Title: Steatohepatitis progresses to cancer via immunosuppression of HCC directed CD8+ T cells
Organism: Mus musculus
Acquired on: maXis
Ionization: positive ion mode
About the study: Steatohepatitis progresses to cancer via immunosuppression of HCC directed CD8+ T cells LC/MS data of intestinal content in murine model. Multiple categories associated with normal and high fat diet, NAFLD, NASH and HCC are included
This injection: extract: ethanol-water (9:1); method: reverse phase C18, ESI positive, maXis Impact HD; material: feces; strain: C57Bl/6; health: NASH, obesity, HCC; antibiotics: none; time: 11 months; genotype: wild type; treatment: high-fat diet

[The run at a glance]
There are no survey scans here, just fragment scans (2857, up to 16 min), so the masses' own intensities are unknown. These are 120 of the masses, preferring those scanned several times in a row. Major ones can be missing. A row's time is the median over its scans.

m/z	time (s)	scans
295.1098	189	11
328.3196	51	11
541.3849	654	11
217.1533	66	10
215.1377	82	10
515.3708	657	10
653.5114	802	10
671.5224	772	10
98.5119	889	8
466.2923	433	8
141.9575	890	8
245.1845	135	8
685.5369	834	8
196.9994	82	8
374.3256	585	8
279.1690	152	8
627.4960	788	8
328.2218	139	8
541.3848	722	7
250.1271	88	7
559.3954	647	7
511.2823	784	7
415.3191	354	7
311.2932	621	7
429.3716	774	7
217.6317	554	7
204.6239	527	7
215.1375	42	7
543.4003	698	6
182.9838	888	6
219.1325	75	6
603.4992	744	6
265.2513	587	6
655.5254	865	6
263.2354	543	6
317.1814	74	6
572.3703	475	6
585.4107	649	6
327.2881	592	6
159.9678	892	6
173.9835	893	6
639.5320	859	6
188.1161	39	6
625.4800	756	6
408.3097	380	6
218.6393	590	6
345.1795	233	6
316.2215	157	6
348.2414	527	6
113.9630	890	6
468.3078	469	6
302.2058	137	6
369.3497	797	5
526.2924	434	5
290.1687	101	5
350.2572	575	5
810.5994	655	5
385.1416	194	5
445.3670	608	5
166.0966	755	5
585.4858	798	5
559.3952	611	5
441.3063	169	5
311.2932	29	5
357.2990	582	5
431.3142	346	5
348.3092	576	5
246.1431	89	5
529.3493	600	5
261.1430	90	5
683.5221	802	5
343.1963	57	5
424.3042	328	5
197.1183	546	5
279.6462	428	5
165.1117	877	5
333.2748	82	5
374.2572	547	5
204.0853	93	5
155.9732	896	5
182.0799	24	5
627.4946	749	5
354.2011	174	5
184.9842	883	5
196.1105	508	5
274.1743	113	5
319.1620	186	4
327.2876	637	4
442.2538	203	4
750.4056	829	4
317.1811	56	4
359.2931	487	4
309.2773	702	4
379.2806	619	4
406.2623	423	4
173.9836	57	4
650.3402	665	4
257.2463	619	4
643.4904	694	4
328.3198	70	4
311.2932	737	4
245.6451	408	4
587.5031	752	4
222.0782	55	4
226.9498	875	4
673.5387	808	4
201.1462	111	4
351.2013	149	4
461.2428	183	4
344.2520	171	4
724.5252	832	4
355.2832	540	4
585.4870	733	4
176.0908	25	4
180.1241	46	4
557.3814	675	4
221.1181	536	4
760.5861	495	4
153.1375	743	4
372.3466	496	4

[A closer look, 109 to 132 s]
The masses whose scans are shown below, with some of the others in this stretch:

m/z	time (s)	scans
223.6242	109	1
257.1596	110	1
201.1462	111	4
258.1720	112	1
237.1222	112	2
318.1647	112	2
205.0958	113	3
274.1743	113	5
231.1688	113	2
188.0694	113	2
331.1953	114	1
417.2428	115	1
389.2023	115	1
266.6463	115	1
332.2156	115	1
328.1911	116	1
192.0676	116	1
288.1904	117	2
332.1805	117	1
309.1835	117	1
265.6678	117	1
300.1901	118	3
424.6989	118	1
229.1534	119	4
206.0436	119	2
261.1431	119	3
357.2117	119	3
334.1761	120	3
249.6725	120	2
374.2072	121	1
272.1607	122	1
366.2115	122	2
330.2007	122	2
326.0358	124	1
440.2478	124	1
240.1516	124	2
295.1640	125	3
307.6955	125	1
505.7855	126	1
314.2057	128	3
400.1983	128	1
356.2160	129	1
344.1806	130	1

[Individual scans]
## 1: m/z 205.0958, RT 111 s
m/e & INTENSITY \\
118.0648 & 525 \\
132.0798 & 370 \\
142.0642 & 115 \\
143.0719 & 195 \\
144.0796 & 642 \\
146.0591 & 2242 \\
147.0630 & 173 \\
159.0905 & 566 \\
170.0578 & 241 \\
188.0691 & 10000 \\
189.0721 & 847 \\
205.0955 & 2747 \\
Level 2: Tryptophan | C11H12N2O2 | [M+H]+ | NC(Cc1c[nH]c2ccccc12)C(=O)O The isomer O=C(O)CNCc1c[nH]c2ccccc12 fits about as well. (Organoheterocyclic compounds / Indoles and derivatives).
Peaks: 118.0648 C8H8N+ (C3H5NO2 lost); 132.0798 C9H10N+ (C2H3NO2 lost); 144.0796 C10H10N+ (CH3NO2 lost); 146.0591 C9H8NO+ (C2H5NO lost); 159.0905 C10H11N2+ (CH2O2 lost); 170.0578 C11H8NO+ (H2O + NH3 lost); 188.0691 C11H10NO2+ (NH3 lost); 205.0955 precursor

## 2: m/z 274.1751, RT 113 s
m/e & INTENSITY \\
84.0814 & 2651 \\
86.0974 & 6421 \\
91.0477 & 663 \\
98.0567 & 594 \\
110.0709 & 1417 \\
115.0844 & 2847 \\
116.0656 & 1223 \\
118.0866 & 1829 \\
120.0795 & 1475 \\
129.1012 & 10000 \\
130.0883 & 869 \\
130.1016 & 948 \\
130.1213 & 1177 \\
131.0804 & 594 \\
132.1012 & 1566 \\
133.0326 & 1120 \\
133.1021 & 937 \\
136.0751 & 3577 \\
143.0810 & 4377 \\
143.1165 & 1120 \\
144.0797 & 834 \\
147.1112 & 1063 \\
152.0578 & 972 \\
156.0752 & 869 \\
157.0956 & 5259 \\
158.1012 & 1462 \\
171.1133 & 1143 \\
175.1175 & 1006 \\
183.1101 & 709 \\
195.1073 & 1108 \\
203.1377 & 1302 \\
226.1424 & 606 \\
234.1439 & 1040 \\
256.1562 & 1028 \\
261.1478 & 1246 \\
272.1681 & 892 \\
Ion C12H24N3O4+, likely [M+H]+ of C12H23N3O4; structure open. Confidence 0.96.
Peaks: 84.0814 C5H10N+ (C7H14N2O4 lost); 86.0974 C5H12N+ (C7H12N2O4 lost); 110.0709 C5H8N3+ (C7H16O4 lost); 115.0844 C5H11N2O+ (C7H13NO3 lost); 118.0866 C5H12NO2+ (C7H12N2O2 lost); 120.0795 C8H10N+; 129.1012 C6H13N2O+ (C6H11NO3 lost); 130.1213 C7H16NO+ (C5H8N2O3 lost); 131.0804 C5H11N2O2+ (C7H13NO2 lost); 132.1012 C6H14NO2+ (C6H10N2O2 lost); 133.1021 C10H13+; 136.0751 C8H10NO+; 143.0810 C6H11N2O2+ (C6H13NO2 lost); 143.1165 C7H15N2O+ (C5H9NO3 lost); 144.0797 C10H10N+; 147.1112 C6H15N2O2+ (C6H9NO2 lost); 156.0752 C6H10N3O2+ (C6H14O2 lost); 157.0956 C7H13N2O2+ (C5H11NO2 lost); 171.1133 C8H15N2O2+ (C4H9NO2 lost); 183.1101 C9H15N2O2+ (C3H9NO2 lost); 203.1377 C9H19N2O3+ (C3H5NO lost); 234.1439 C9H20N3O4+ (C3H4 lost)

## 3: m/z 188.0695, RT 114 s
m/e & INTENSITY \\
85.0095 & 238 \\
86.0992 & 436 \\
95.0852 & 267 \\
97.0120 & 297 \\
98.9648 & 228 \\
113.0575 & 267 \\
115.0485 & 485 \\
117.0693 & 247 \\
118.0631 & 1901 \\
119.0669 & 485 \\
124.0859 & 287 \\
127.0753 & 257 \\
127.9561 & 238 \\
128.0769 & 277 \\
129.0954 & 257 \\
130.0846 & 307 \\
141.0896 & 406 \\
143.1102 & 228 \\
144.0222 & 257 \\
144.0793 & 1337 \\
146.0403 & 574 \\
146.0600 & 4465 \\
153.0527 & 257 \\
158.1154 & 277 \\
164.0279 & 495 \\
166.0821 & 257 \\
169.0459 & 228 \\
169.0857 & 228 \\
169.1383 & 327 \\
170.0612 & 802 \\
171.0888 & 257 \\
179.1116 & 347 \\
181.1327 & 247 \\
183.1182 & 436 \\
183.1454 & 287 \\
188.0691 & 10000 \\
Comes out with scan 1, and together they fit one molecule, C11H12N2O2, as [M+H]+ there and [M+H-NH3]+ here. That would make the ion C11H10NO2+.
Peaks: 117.0693 C9H9+ (C2HNO2 lost); 118.0631 C8H8N+ (C3H2O2 lost); 144.0793 C10H10N+ (CO2 lost); 146.0600 C9H8NO+ (C2H2O lost); 188.0691 precursor

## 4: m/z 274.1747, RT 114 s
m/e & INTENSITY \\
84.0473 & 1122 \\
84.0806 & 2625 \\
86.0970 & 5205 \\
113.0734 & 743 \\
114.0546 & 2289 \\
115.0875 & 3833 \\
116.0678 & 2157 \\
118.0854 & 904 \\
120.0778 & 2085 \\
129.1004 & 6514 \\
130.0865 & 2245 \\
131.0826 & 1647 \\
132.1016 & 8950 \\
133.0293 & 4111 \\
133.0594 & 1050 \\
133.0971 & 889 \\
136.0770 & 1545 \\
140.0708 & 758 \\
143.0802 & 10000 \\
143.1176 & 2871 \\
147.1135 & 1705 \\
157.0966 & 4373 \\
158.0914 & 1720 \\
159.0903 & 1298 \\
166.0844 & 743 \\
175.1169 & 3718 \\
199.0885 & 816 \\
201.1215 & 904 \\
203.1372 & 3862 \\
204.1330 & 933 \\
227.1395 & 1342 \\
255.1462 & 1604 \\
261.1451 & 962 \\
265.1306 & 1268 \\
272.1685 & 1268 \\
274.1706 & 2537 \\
Ion C12H24N3O4+, likely [M+H]+ of C12H23N3O4; structure open. Confidence 0.96.
Peaks: 84.0806 C5H10N+ (C7H14N2O4 lost); 86.0970 C5H12N+ (C7H12N2O4 lost); 114.0546 C5H8NO2+ (C7H16N2O2 lost); 115.0875 C5H11N2O+ (C7H13NO3 lost); 118.0854 C5H12NO2+ (C7H12N2O2 lost); 129.1004 C6H13N2O+ (C6H11NO3 lost); 130.0865 C6H12NO2+ (C6H12N2O2 lost); 131.0826 C5H11N2O2+ (C7H13NO2 lost); 132.1016 C6H14NO2+ (C6H10N2O2 lost); 133.0293 C8H5O2+; 133.0594 C4H9N2O3+ (C8H15NO lost); 133.0971 C5H13N2O2+ (C7H11NO2 lost); 140.0708 C7H10NO2+ (C5H14N2O2 lost); 143.0802 C6H11N2O2+ (C6H13NO2 lost); 143.1176 C7H15N2O+ (C5H9NO3 lost); 147.1135 C6H15N2O2+ (C6H9NO2 lost); 157.0966 C7H13N2O2+ (C5H11NO2 lost); 158.0914 C6H12N3O2+ (C6H12O2 lost); 159.0903 C10H11N2+; 166.0844 C9H12NO2+; 201.1215 C9H17N2O3+ (C3H7NO lost); 203.1372 C9H19N2O3+ (C3H5NO lost); 204.1330 C8H18N3O3+ (C4H6O lost); 227.1395 C11H19N2O3+ (CH5NO lost)

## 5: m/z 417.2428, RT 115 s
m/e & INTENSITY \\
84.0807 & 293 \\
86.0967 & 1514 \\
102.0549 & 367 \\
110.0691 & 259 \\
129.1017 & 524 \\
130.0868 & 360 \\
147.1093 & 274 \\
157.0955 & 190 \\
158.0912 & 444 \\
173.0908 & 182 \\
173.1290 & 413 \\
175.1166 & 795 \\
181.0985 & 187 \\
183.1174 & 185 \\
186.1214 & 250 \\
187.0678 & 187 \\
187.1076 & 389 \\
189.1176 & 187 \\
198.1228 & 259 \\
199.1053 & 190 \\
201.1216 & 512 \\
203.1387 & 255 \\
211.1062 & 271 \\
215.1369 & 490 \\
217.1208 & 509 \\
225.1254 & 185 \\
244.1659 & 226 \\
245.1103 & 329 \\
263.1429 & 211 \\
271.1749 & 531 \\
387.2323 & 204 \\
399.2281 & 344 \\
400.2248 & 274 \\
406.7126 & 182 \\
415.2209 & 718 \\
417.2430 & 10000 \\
Best ion formula, uncertain: C17H33N6O6+. Confidence 0.59.
Ranked candidates for C17H32N6O6 [M+H]+: leucylglutamylarginine, CC(C)CC(N)C(=O)NC(CCC(=O)O)C(=O)NC(CCCN=C(N)N)C(=O)O (0.05); isoleucylglutamylarginine, CCC(C)C(N)C(=O)NC(CCC(=O)O)C(=O)NC(CCCN=C(N)N)C(=O)O (0.05); glutamylisoleucylarginine, CCC(C)C(NC(=O)C(N)CCC(=O)O)C(=O)NC(CCCN=C(N)N)C(=O)O (0.03); none of these (0.87)
Peaks: 84.0807 C5H10N+; 86.0967 C5H12N+; 102.0549 C4H8NO2+; 110.0691 C5H8N3+; 129.1017 C6H13N2O+; 130.0868 C6H12NO2+; 157.0955 C7H13N2O2+; 158.0912 C6H12N3O2+; 173.0908 C7H13N2O3+; 173.1290 C8H17N2O2+; 175.1166 C6H15N4O2+; 187.1076 C8H15N2O3+; 198.1228 C9H16N3O2+; 201.1216 C9H17N2O3+; 203.1387 C9H19N2O3+; 211.1062 C10H15N2O3+; 215.1369 C10H19N2O3+; 245.1103 C10H17N2O5+ (C7H16N4O lost); 263.1429 C8H19N6O4+ (C9H14O2 lost); 271.1749 C12H23N4O3+ (C5H10N2O3 lost); 387.2323 C16H31N6O5+ (CH2O lost); 417.2430 precursor

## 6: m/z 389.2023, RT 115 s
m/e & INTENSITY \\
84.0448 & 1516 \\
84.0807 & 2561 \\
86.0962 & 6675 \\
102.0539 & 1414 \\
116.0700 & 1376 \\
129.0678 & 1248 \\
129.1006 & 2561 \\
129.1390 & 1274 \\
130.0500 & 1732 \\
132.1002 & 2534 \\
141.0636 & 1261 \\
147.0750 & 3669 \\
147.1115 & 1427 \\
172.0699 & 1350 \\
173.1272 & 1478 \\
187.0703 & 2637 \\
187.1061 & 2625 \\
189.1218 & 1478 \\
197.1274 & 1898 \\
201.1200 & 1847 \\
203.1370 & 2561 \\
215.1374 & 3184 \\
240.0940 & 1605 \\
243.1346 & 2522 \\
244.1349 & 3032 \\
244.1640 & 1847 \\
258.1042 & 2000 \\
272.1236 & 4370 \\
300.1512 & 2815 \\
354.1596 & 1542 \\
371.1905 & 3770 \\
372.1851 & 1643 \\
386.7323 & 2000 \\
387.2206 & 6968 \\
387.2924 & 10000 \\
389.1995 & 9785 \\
Ion C16H29N4O7+, likely [M+H]+ of C16H28N4O7; structure open. Confidence 0.71.
Peaks: 84.0448 C4H6NO+; 84.0807 C5H10N+; 86.0962 C5H12N+; 102.0539 C4H8NO2+; 116.0700 C5H10NO2+; 129.0678 C10H9+; 129.1006 C6H13N2O+; 129.1390 C7H17N2+; 130.0500 C5H8NO3+; 141.0636 C6H9N2O2+; 147.0750 C5H11N2O3+; 147.1115 C6H15N2O2+; 172.0699 C6H10N3O3+; 173.1272 C8H17N2O2+; 187.0703 C7H11N2O4+; 187.1061 C8H15N2O3+; 189.1218 C8H17N2O3+; 197.1274 C10H17N2O2+ (C6H12N2O5 lost); 203.1370 C9H19N2O3+ (C7H10N2O4 lost); 215.1374 C10H19N2O3+ (C6H10N2O4 lost); 243.1346 C11H19N2O4+ (C5H10N2O3 lost); 244.1640 C11H22N3O3+ (C5H7NO4 lost); 272.1236 C11H18N3O5+ (C5H11NO2 lost); 300.1512 C13H22N3O5+ (C3H7NO2 lost); 371.1905 C16H27N4O6+ (H2O lost); 389.1995 precursor

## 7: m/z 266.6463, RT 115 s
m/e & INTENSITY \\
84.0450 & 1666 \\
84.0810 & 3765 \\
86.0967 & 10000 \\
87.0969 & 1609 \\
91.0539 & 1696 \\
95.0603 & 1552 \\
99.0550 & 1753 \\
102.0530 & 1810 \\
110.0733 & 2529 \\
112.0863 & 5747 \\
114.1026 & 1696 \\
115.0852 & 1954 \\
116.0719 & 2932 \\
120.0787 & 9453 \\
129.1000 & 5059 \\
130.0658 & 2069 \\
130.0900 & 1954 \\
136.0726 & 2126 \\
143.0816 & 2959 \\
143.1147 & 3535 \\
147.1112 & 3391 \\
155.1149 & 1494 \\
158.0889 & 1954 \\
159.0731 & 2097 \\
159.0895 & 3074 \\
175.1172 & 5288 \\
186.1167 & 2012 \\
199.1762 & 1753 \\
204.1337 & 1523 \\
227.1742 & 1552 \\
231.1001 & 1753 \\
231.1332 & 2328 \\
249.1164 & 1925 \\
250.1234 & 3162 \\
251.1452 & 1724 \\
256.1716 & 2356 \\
Unassigned.

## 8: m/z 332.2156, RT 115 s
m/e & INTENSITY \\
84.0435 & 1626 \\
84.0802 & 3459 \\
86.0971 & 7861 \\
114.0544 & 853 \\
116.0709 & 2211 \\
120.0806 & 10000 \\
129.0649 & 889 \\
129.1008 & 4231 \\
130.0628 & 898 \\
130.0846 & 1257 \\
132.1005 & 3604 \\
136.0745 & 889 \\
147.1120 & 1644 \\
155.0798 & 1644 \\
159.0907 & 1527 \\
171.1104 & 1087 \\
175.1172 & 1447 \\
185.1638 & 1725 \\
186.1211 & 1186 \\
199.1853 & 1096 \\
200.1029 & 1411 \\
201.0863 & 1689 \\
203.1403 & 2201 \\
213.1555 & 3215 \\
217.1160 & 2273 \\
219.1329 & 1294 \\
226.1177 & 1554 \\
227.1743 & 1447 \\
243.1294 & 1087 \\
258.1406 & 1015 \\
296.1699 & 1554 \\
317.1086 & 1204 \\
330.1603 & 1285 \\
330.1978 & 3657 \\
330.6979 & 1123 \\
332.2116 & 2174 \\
Ion C15H30N3O5+, likely [M+H]+ of C15H29N3O5; structure open. This scan alone may not settle the call. Confidence 0.84.
Peaks: 84.0435 C4H6NO+; 84.0802 C5H10N+; 86.0971 C5H12N+; 114.0544 C5H8NO2+; 116.0709 C5H10NO2+; 120.0806 C8H10N+; 129.0649 C5H9N2O2+; 129.1008 C6H13N2O+; 130.0846 C6H12NO2+; 132.1005 C6H14NO2+; 136.0745 C8H10NO+; 147.1120 C6H15N2O2+ (C9H15NO3 lost); 155.0798 C7H11N2O2+ (C8H19NO3 lost); 159.0907 C10H11N2+; 171.1104 C8H15N2O2+ (C7H15NO3 lost); 185.1638 C10H21N2O+ (C5H9NO4 lost); 186.1211 C8H16N3O2+ (C7H14O3 lost); 200.1029 C8H14N3O3+ (C7H16O2 lost); 201.0863 C8H13N2O4+ (C7H17NO lost); 217.1160 C9H17N2O4+ (C6H13NO lost); 219.1329 C9H19N2O4+ (C6H11NO lost); 227.1743 C12H23N2O2+ (C3H7NO3 lost)

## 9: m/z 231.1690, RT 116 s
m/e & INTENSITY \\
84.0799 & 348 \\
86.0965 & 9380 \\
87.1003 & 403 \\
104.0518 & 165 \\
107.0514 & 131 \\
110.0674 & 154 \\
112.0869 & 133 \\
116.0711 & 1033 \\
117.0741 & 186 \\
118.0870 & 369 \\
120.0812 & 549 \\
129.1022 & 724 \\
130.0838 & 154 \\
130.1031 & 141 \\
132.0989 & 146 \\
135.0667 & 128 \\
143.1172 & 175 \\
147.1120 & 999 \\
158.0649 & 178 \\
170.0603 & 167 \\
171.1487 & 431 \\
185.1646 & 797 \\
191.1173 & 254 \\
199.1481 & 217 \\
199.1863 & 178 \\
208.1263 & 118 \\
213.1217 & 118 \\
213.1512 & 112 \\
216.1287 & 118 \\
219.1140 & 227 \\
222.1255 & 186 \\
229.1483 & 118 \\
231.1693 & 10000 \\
Ion C11H23N2O3+, likely [M+H]+ of C11H22N2O3; structure open. Confidence 0.96. Likely class: Carboxylic acids and derivatives.
Peaks: 86.0965 C5H12N+ (C6H11NO3 lost); 116.0711 C5H10NO2+ (C6H13NO lost); 120.0812 C8H10N+; 129.1022 C6H13N2O+ (C5H10O2 lost); 147.1120 C6H15N2O2+ (C5H8O lost); 171.1487 C9H19N2O+ (C2H4O2 lost); 185.1646 C10H21N2O+ (CH2O2 lost); 231.1693 precursor

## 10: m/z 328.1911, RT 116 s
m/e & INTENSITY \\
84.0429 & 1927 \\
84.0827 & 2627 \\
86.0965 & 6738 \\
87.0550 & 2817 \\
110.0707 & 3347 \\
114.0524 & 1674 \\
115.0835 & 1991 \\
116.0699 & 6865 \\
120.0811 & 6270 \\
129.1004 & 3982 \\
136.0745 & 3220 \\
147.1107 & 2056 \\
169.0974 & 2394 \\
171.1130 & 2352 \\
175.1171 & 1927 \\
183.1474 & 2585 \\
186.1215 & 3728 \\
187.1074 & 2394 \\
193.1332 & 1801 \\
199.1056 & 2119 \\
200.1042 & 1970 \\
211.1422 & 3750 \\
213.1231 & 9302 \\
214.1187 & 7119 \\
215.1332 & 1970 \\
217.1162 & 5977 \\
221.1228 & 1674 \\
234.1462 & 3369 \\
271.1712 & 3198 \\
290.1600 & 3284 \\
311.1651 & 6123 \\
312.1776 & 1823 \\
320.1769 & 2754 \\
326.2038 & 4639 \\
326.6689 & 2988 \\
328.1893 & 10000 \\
Mass differences fit NH3 to 311.1651. By mass alone: 147.1107 C6H15N2O2+, 116.0699 C5H10NO2+, 87.0550 C3H7N2O+, 86.0965 C5H12N+.

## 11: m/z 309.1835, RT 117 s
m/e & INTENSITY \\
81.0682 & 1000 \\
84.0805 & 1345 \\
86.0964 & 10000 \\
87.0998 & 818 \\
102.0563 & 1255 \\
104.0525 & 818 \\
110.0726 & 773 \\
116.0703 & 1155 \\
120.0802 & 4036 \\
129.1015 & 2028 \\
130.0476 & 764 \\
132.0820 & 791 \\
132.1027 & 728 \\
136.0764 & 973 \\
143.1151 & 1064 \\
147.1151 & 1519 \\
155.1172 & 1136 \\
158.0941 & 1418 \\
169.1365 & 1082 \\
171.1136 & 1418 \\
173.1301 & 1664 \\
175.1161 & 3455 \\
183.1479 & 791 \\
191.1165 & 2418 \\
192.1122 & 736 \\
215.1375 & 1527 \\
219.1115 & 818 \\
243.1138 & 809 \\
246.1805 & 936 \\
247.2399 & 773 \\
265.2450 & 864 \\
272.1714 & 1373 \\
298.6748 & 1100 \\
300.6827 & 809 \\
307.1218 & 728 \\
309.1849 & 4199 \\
By mass alone: 132.1027 C6H14NO2+, 116.0703 C5H10NO2+, 86.0964 C5H12N+, 84.0805 C5H10N+.

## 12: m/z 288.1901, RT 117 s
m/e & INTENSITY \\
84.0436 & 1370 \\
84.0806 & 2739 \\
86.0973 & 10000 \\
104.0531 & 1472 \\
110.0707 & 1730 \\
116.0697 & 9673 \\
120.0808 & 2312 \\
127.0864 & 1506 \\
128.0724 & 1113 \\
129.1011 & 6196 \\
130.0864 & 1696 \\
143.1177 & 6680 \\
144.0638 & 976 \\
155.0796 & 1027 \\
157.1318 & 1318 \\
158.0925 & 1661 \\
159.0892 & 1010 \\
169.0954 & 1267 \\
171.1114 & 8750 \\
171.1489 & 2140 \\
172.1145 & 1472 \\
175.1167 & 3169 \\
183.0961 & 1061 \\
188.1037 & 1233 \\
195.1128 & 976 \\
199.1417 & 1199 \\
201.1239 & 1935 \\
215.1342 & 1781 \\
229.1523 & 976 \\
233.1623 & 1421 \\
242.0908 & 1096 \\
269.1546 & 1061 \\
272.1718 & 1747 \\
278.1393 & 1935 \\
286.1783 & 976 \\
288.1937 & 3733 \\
Best ion formula, uncertain: C13H26N3O4+. Confidence 0.59.
Ranked candidates for C13H25N3O4 [M+H]+: Gly-Ile-Val, CCC(C)C(NC(=O)CN)C(=O)NC(C(=O)O)C(C)C (0.21); Gly-Leu-Val, CC(C)CC(NC(=O)CN)C(=O)NC(C(=O)O)C(C)C (0.07); Gly-Val-Ile, CCC(C)C(NC(=O)C(NC(=O)CN)C(C)C)C(=O)O (0.04); Leu-Gly-Val, CC(C)CC(N)C(=O)NCC(=O)NC(C(=O)O)C(C)C (0.03); none of these (0.65)
Peaks: 84.0436 C4H6NO+; 84.0806 C5H10N+; 86.0973 C5H12N+; 110.0707 C5H8N3+ (C8H18O4 lost); 116.0697 C5H10NO2+ (C8H16N2O2 lost); 120.0808 C8H10N+; 127.0864 C6H11N2O+ (C7H15NO3 lost); 129.1011 C6H13N2O+ (C7H13NO3 lost); 130.0864 C6H12NO2+ (C7H14N2O2 lost); 143.1177 C7H15N2O+ (C6H11NO3 lost); 144.0638 C6H10NO3+ (C7H16N2O lost); 155.0796 C7H11N2O2+ (C6H15NO2 lost); 157.1318 C8H17N2O+ (C5H9NO3 lost); 158.0925 C6H12N3O2+ (C7H14O2 lost); 159.0892 C10H11N2+; 169.0954 C8H13N2O2+ (C5H13NO2 lost); 171.1114 C8H15N2O2+ (C5H11NO2 lost); 171.1489 C9H19N2O+ (C4H7NO3 lost); 195.1128 C10H15N2O2+; 199.1417 C10H19N2O2+ (C3H7NO2 lost); 201.1239 C9H17N2O3+ (C4H9NO lost); 229.1523 C11H21N2O3+ (C2H5NO lost); 288.1937 precursor

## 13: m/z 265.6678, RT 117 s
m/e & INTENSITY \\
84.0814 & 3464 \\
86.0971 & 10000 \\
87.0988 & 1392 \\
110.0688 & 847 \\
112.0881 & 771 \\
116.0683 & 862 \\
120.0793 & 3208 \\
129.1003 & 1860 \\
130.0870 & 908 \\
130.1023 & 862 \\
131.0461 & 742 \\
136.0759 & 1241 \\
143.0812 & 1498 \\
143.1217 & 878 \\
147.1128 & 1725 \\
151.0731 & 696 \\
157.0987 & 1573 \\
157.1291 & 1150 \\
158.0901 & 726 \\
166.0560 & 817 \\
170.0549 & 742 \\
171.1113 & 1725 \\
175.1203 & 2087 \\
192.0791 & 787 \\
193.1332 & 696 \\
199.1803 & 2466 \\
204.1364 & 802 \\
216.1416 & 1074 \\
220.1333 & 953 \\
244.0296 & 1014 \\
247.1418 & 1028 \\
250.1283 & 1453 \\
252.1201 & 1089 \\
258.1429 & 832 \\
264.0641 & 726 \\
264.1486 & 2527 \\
No annotation.

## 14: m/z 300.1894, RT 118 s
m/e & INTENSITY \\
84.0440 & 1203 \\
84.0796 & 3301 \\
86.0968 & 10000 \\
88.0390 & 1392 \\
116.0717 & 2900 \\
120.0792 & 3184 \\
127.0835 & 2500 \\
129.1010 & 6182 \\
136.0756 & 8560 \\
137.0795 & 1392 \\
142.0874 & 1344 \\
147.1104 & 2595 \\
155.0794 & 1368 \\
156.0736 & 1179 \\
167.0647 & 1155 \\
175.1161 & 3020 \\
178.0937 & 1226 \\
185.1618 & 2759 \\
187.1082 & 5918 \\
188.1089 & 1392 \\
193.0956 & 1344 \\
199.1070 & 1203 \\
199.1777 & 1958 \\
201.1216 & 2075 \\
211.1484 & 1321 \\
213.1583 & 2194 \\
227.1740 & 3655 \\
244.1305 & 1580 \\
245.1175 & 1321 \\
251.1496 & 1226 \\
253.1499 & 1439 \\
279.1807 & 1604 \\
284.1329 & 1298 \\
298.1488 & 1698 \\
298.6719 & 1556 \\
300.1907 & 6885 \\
Ion C14H26N3O4+, likely [M+H]+ of C14H25N3O4; structure open. This scan alone may not settle the call. Confidence 0.75.
Ranked candidates for C14H25N3O4 [M+H]+: Ala-Pro-Ile, CCC(C)C(NC(=O)C1CCCN1C(=O)C(C)N)C(=O)O (0.09); Ala-Pro-Leu, CC(C)CC(NC(=O)C1CCCN1C(=O)C(C)N)C(=O)O (0.07); Ile-Pro-Ala, CCC(C)C(N)C(=O)N1CCCC1C(=O)NC(C)C(=O)O (0.04); none of these (0.80)
Peaks: 84.0440 C4H6NO+; 84.0796 C5H10N+; 86.0968 C5H12N+; 88.0390 C3H6NO2+; 116.0717 C5H10NO2+ (C9H16N2O2 lost); 120.0792 C8H10N+ (C6H16N2O4 lost); 129.1010 C6H13N2O+ (C8H13NO3 lost); 136.0756 C8H10NO+ (C6H16N2O3 lost); 142.0874 C7H12NO2+ (C7H14N2O2 lost); 155.0794 C7H11N2O2+ (C7H15NO2 lost); 187.1082 C8H15N2O3+ (C6H11NO lost); 199.1070 C9H15N2O3+ (C5H11NO lost); 199.1777 C11H23N2O+ (C3H3NO3 lost); 201.1216 C9H17N2O3+ (C5H9NO lost); 213.1583 C11H21N2O2+ (C3H5NO2 lost); 227.1740 C12H23N2O2+ (C2H3NO2 lost); 244.1305 C10H18N3O4+ (C4H8 lost); 300.1907 precursor

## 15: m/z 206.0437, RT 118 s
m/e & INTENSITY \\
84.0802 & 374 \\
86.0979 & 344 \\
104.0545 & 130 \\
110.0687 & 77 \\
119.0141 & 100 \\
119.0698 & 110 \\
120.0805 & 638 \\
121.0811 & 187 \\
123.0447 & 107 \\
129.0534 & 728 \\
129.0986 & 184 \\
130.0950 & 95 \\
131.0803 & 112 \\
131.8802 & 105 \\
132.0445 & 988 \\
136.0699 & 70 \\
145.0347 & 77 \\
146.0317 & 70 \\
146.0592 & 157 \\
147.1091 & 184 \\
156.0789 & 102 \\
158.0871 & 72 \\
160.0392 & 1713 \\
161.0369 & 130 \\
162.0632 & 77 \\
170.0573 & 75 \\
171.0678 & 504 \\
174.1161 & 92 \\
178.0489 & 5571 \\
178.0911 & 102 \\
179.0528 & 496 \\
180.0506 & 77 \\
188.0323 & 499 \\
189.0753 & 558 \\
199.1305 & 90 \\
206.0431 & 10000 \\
Ion C10H8NO4+, likely [M+H]+ of C10H7NO4; structure open. This scan alone may not settle the call. Confidence 0.84.
Ranked candidates for C10H7NO4 [M+H]+: xanthurenic acid, O=C(O)c1cc(O)c2cccc(O)c2n1 (0.28); 6-hydroxykynurenic acid, O=C(O)c1cc(=O)c2cc(O)ccc2[nH]1 (0.04); none of these (0.68)
Peaks: 132.0445 C8H6NO+ (C2H2O3 lost); 160.0392 C9H6NO2+ (CH2O2 lost); 178.0489 C9H8NO3+ (CO lost); 188.0323 C10H6NO3+ (H2O lost); 206.0431 precursor

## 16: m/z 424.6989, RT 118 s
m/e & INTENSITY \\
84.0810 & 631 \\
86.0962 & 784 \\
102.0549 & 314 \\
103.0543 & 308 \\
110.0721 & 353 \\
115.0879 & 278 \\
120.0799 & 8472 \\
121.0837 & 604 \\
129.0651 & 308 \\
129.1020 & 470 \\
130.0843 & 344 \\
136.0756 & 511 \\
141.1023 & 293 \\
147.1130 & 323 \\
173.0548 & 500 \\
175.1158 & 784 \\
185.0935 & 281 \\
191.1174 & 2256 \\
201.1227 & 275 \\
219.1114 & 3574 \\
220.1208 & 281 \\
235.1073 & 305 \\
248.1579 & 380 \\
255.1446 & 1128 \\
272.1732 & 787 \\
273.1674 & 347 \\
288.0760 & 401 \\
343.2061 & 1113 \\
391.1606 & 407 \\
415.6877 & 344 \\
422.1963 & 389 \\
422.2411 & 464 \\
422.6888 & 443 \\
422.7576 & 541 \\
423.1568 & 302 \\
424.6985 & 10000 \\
By mass alone: 86.0962 C5H12N+, 84.0810 C5H10N+.

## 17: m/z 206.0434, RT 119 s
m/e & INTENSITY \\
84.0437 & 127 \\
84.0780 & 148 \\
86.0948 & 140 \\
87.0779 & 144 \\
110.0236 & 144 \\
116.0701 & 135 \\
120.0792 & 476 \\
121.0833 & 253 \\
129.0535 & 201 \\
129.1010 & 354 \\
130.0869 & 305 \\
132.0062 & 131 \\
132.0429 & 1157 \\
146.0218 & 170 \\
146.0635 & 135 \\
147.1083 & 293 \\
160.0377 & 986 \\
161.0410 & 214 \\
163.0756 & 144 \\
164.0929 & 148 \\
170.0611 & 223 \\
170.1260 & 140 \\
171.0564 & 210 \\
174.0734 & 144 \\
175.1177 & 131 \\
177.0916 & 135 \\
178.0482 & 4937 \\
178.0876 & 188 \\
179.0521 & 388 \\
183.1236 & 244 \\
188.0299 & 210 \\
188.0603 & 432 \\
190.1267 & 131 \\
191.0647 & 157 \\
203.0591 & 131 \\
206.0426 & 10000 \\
Ion C10H8NO4+, likely [M+H]+ of C10H7NO4; structure open. Confidence 0.90.
Ranked candidates for C10H7NO4 [M+H]+: xanthurenic acid, O=C(O)c1cc(O)c2cccc(O)c2n1 (0.31); 6-hydroxykynurenic acid, O=C(O)c1cc(=O)c2cc(O)ccc2[nH]1 (0.04); none of these (0.65)
Peaks: 132.0429 C8H6NO+ (C2H2O3 lost); 160.0377 C9H6NO2+ (CH2O2 lost); 178.0482 C9H8NO3+ (CO lost); 206.0426 precursor

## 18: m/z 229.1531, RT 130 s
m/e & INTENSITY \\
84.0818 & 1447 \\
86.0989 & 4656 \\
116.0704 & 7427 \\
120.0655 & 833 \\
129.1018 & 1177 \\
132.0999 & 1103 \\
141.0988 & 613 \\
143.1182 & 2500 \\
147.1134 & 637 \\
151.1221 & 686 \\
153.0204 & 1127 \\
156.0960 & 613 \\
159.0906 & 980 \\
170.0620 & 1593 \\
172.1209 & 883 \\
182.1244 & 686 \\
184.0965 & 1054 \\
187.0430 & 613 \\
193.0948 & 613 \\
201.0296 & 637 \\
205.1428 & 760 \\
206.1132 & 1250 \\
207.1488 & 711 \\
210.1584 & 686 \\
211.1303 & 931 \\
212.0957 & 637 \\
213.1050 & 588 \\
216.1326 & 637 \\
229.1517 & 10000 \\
Ion C11H21N2O3+, likely [M+H]+ of C11H20N2O3; structure open. Confidence 0.82. Likely class: Carboxylic acids and derivatives.
Peaks: 84.0818 C5H10N+ (C6H11NO3 lost); 116.0704 C5H10NO2+ (C6H11NO lost); 120.0655 C4H10NO3+ (C7H11N lost); 129.1018 C6H13N2O+ (C5H8O2 lost); 132.0999 C6H14NO2+ (C5H7NO lost); 143.1182 C7H15N2O+ (C4H6O2 lost); 147.1134 C6H15N2O2+ (C5H6O lost); 151.1221 C9H15N2+ (C2H6O3 lost); 159.0906 C10H11N2+; 184.0965 C9H14NO3+ (C2H7N lost); 229.1517 precursor

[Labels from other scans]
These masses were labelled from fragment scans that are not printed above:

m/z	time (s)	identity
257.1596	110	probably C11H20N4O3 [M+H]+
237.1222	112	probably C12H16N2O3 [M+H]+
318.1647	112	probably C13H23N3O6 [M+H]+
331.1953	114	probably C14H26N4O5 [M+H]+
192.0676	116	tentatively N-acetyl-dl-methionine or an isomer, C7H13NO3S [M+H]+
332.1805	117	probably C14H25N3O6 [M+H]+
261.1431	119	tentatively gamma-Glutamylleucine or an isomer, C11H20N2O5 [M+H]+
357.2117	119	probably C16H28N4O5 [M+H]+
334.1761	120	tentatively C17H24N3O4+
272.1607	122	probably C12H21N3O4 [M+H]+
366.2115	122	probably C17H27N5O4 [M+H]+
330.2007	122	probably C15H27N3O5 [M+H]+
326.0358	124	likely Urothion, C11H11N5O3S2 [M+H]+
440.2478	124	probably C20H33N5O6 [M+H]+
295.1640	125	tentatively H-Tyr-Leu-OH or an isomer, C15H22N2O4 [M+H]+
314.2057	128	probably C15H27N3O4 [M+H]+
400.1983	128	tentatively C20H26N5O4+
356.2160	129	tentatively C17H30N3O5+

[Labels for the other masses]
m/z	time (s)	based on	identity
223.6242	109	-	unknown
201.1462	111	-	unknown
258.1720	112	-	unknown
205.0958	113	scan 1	putatively Tryptophan or an isomer, C11H12N2O2 [M+H]+
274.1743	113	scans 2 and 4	probably C12H23N3O4 [M+H]+
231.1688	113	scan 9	probably C11H22N2O3 [M+H]+
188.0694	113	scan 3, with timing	probably [M+H-NH3]+ of the molecule that gives 205.0958 (putatively Tryptophan or an isomer)
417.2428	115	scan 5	tentatively C17H33N6O6+
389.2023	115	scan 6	probably C16H28N4O7 [M+H]+
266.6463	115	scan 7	unknown
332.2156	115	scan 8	probably C15H29N3O5 [M+H]+
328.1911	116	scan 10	unknown
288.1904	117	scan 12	tentatively C13H26N3O4+
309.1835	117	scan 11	unknown
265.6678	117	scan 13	unknown
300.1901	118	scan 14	probably C14H25N3O4 [M+H]+
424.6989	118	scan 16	unknown
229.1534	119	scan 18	probably C11H20N2O3 [M+H]+
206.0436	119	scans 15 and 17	probably C10H7NO4 [M+H]+
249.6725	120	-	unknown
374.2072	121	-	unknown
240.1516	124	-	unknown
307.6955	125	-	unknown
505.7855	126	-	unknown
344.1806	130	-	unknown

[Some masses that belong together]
- At 113 s, 2 masses probably come from one molecule, putatively Tryptophan or an isomer (C11H12N2O2): 205.0958 [M+H]+ and 188.0694 [M+H-NH3]+.